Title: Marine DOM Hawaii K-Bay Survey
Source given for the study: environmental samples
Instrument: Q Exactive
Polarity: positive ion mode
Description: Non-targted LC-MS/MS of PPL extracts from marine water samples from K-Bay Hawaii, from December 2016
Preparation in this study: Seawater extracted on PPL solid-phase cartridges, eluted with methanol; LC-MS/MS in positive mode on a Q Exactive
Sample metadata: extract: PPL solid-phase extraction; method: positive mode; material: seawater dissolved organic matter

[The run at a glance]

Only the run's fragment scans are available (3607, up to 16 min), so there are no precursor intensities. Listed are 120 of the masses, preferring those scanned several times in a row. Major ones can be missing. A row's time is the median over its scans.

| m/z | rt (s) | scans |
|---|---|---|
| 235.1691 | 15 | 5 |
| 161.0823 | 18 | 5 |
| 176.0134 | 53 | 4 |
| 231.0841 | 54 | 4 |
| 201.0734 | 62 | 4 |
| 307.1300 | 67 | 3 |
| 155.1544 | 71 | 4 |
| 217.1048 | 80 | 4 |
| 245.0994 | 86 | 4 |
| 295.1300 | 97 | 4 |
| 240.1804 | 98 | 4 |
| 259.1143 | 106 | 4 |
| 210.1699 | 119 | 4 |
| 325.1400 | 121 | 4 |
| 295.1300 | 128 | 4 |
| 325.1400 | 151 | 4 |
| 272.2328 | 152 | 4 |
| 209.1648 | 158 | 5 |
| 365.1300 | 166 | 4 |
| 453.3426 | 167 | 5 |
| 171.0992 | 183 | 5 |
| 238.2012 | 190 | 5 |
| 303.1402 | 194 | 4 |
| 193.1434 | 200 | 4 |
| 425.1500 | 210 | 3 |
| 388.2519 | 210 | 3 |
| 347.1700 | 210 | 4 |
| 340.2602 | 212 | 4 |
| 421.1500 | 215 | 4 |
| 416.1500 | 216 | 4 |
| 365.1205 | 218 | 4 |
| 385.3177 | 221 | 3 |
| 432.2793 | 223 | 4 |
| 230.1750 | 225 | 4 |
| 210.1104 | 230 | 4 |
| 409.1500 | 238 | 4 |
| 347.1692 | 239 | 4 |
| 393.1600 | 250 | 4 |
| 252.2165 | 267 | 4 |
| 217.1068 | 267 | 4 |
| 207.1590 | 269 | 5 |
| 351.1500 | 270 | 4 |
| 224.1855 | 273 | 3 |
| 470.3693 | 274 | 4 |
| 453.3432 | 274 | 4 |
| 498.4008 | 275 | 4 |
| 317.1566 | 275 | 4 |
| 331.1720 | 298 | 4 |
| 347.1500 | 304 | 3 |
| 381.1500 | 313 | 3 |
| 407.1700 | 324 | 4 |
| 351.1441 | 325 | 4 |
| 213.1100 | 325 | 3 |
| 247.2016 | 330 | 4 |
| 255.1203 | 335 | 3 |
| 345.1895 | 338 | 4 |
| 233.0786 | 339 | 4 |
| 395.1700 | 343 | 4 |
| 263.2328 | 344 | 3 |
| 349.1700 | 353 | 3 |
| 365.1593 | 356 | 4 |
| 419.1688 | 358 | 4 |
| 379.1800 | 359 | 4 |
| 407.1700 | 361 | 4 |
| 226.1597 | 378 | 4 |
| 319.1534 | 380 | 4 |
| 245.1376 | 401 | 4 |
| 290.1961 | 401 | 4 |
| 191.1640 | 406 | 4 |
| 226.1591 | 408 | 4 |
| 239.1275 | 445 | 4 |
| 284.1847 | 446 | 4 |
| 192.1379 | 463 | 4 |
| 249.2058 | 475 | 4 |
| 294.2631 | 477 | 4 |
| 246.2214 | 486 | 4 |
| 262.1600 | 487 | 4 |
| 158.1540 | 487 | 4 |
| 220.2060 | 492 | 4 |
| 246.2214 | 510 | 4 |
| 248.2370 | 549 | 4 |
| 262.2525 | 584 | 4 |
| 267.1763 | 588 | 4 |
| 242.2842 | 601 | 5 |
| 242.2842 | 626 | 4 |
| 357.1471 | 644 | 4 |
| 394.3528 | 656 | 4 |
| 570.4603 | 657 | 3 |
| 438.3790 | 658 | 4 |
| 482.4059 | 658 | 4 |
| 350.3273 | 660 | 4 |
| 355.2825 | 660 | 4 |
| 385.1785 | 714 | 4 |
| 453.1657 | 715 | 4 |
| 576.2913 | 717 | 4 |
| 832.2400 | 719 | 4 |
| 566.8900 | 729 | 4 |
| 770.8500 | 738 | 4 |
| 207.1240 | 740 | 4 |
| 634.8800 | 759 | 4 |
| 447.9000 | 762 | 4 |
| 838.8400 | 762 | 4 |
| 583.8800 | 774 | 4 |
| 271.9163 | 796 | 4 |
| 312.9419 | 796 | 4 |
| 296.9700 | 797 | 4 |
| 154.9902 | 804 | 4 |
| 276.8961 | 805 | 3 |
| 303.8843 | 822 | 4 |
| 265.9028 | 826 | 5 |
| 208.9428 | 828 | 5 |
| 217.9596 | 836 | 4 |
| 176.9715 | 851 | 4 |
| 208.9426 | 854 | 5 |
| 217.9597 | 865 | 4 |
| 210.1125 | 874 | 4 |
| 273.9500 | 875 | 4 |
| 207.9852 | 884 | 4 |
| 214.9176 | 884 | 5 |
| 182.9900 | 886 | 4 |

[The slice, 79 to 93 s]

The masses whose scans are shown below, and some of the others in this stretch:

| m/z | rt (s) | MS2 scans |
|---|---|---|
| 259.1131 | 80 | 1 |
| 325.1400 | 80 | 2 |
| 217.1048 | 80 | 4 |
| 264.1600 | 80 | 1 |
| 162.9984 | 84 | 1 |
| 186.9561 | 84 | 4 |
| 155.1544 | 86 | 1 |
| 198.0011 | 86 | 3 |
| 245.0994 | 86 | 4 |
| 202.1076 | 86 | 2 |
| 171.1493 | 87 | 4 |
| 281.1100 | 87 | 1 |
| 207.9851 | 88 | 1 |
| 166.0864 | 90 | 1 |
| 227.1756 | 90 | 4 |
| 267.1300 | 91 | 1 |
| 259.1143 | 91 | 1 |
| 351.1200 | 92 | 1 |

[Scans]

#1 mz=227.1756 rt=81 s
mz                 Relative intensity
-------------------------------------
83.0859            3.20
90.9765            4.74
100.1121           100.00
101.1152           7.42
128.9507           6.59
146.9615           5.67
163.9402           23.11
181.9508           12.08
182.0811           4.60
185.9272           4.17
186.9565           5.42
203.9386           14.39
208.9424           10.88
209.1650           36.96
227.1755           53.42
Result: Ion C12H23N2O2+, likely [M+H]+ of C12H22N2O2; structure open.
Annotated peaks: m/z 227.1755 precursor; m/z 209.1650 C12H21N2O+; m/z 100.1121 C6H14N+

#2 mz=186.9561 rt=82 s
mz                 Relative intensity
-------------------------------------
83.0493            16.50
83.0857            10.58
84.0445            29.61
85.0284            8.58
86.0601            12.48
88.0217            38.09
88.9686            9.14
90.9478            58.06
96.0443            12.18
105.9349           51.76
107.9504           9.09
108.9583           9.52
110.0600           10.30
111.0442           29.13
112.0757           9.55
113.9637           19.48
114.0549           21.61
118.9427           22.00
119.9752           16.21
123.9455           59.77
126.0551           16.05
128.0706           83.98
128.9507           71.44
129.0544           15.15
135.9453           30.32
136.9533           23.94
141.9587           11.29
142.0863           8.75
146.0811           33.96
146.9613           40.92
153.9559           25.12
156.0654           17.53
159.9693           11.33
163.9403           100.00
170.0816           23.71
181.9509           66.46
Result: Likely iron adduct ion: FeC4H5NO4+. A better scan would help confirm this.

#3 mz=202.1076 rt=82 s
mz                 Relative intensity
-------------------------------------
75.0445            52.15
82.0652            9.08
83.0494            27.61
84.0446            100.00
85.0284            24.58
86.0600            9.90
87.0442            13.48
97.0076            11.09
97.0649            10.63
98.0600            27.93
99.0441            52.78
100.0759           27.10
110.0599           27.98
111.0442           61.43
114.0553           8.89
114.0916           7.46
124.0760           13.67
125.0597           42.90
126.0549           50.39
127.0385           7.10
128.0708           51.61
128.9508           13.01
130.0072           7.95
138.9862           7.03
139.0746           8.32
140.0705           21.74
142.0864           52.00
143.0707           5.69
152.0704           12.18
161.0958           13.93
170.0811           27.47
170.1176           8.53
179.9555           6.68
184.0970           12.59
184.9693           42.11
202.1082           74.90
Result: Composition C9H16NO4+; not identified further.
Annotated peaks: m/z 202.1082 precursor; m/z 184.0970 C9H14NO3+; m/z 170.0811 C8H12NO3+; m/z 152.0704 C8H10NO2+; m/z 143.0707 C7H11O3+; m/z 142.0864 C7H12NO2+; m/z 140.0705 C7H10NO2+; m/z 139.0746 C8H11O2+; m/z 128.0708 C6H10NO2+; m/z 127.0385 C6H7O3+; m/z 126.0549 C6H8NO2+; m/z 125.0597 C7H9O2+; m/z 124.0760 C7H10NO+; m/z 114.0916 C6H12NO+; m/z 114.0553 C5H8NO2+; m/z 111.0442 C6H7O2+; m/z 110.0599 C6H8NO+; m/z 100.0759 C5H10NO+; m/z 99.0441 C5H7O2+; m/z 98.0600 C5H8NO+; m/z 97.0649 C6H9O+; m/z 87.0442 C4H7O2+; m/z 86.0600 C4H8NO+; m/z 85.0284 C4H5O2+; m/z 84.0446 C4H6NO+; m/z 83.0494 C5H7O+; m/z 82.0652 C5H8N+; m/z 75.0445 C3H7O2+

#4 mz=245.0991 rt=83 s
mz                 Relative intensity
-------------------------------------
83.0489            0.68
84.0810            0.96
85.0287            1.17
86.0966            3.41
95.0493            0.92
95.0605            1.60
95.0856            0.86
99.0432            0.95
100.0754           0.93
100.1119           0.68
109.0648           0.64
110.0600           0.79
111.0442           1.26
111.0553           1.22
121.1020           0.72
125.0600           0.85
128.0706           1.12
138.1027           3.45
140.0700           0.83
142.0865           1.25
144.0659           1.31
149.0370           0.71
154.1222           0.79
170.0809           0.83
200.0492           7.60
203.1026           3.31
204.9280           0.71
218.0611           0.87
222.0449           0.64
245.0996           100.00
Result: Small ions: 121.1020 C9H13+, 111.0553 C5H7N2O+, 95.0856 C7H11+, 95.0605 C5H7N2+, 86.0966 C5H12N+. No formula scored well. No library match.

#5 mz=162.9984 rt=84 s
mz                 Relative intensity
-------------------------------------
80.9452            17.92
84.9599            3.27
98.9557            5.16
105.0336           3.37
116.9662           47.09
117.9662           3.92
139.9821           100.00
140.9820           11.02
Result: Reads as inorganic or metal-containing ion.

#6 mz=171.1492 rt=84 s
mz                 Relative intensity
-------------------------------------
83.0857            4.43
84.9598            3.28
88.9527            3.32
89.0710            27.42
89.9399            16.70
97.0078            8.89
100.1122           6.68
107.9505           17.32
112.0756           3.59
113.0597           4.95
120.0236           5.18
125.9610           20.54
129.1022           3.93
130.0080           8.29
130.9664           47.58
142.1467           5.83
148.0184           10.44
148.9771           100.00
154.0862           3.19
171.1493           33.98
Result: Tentative composition C9H19N2O+. Some main peaks are unassigned, so the spectrum may be mixed.

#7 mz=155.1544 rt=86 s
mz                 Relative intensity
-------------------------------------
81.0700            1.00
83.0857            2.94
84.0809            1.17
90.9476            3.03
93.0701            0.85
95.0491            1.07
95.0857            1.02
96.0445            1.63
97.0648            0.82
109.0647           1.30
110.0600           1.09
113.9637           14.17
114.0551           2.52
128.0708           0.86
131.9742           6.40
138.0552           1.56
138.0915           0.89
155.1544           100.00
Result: Small ions: 95.0857 C7H11+, 84.0809 C5H10N+, 83.0857 C6H11+, 81.0700 C6H9+. No formula scored well. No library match.

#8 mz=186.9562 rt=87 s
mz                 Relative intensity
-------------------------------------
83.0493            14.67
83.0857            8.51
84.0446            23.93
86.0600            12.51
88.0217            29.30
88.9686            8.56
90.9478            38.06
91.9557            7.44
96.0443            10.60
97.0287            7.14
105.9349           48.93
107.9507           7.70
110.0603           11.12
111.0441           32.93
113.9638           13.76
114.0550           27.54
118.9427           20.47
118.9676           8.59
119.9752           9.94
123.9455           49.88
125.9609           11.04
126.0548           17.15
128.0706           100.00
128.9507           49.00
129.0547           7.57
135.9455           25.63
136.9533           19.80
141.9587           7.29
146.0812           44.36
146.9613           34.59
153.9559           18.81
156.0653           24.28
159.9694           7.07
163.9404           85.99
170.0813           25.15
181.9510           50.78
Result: Likely iron adduct ion: FeC4H5NO4+.

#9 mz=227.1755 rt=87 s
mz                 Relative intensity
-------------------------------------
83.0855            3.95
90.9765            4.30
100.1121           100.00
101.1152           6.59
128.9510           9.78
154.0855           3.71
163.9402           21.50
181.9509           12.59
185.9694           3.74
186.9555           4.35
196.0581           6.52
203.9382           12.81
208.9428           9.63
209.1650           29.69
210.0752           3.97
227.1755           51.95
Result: Ion C12H23N2O2+, likely [M+H]+ of C12H22N2O2; structure open.
Annotated peaks: m/z 227.1755 precursor; m/z 209.1650 C12H21N2O+; m/z 100.1121 C6H14N+

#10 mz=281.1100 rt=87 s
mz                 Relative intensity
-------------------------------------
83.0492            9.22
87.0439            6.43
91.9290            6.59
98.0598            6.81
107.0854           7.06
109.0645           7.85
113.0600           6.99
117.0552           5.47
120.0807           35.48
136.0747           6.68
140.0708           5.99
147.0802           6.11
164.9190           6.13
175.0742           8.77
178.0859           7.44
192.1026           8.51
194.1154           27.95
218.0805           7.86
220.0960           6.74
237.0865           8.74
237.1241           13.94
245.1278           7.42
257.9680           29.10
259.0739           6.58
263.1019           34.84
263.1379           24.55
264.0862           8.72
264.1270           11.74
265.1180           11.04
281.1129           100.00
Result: Small ions: 120.0807 C8H10N+, 117.0552 C5H9O3+, 87.0439 C4H7O2+. No formula scored well. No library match.

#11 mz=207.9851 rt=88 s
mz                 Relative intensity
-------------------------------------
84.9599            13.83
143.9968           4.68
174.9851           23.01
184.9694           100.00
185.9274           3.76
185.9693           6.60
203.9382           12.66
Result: Reads as inorganic or metal-containing ion.

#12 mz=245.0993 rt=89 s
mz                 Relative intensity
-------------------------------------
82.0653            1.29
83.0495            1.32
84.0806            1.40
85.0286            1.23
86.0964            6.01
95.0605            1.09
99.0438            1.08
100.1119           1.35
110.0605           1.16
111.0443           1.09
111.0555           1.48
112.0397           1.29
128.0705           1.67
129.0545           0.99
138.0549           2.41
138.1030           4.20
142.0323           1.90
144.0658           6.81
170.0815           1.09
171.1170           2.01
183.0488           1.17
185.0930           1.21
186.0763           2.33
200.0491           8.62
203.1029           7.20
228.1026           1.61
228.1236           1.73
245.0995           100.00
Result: Small ions: 171.1170 C13H15+, 112.0397 C5H6NO2+, 111.0555 C5H7N2O+, 95.0605 C5H7N2+, 86.0964 C5H12N+, 84.0806 C5H10N+, 82.0653 C5H8N+. No formula scored well. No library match.

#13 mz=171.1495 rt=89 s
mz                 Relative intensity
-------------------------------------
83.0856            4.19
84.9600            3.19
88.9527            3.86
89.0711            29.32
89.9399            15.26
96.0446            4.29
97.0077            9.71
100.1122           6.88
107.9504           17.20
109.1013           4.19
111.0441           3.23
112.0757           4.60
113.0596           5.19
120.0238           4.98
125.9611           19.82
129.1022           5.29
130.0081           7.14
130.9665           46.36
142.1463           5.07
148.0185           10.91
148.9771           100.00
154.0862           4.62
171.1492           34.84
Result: Tentative composition C9H19N2O+. Some main peaks are unassigned, so the spectrum may be mixed.

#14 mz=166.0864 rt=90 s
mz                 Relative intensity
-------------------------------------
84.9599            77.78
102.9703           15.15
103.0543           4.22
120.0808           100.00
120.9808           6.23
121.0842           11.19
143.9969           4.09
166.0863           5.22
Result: [M+H]+ of C9H11NO2, probably Phenylalanine, NC(Cc1ccccc1)C(=O)O. Some main peaks are unassigned, so the spectrum may be mixed.

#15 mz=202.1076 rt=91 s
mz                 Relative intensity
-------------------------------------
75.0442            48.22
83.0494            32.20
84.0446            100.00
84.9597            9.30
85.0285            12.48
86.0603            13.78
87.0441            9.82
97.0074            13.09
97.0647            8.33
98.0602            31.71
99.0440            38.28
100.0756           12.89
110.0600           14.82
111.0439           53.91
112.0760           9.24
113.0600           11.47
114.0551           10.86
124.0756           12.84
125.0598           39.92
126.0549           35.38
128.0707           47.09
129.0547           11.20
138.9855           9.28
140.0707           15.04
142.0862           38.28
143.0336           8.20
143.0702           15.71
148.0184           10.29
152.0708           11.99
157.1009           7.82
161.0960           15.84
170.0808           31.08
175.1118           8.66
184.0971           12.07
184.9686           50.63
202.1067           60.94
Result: Composition C9H16NO4+; not identified further.
Annotated peaks: m/z 202.1067 precursor; m/z 184.0971 C9H14NO3+; m/z 170.0808 C8H12NO3+; m/z 152.0708 C8H10NO2+; m/z 143.0702 C7H11O3+; m/z 143.0336 C6H7O4+; m/z 142.0862 C7H12NO2+; m/z 140.0707 C7H10NO2+; m/z 129.0547 C6H9O3+; m/z 128.0707 C6H10NO2+; m/z 126.0549 C6H8NO2+; m/z 125.0598 C7H9O2+; m/z 124.0756 C7H10NO+; m/z 114.0551 C5H8NO2+; m/z 113.0600 C6H9O2+; m/z 112.0760 C6H10NO+; m/z 111.0439 C6H7O2+; m/z 110.0600 C6H8NO+; m/z 100.0756 C5H10NO+; m/z 99.0440 C5H7O2+; m/z 98.0602 C5H8NO+; m/z 97.0647 C6H9O+; m/z 87.0441 C4H7O2+; m/z 86.0603 C4H8NO+; m/z 85.0285 C4H5O2+; m/z 84.0446 C4H6NO+; m/z 83.0494 C5H7O+; m/z 75.0442 C3H7O2+

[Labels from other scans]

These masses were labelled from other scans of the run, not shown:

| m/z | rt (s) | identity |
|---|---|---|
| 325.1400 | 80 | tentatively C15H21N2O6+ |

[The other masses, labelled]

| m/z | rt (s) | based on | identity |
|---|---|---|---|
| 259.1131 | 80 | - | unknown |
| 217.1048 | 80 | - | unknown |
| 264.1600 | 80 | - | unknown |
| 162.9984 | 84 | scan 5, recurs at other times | probably an inorganic or metal-containing ion (perhaps background, or a peak's tail) |
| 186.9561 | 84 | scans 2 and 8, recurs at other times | probably an iron adduct ion (perhaps background, or a peak's tail) |
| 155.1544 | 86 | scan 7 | unknown |
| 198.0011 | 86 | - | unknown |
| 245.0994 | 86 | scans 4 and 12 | unknown |
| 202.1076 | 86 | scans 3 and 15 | C9H16NO4+ |
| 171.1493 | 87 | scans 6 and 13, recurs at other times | tentatively C9H19N2O+ (the spectrum may be mixed) (perhaps background, or a peak's tail) |
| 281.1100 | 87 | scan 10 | unknown |
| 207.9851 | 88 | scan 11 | probably an inorganic or metal-containing ion |
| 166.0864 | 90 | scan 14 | likely Phenylalanine, C9H11NO2 [M+H]+ (the spectrum may be mixed) |
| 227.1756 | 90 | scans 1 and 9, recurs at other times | probably C12H22N2O2 [M+H]+ (perhaps background, or a peak's tail) |
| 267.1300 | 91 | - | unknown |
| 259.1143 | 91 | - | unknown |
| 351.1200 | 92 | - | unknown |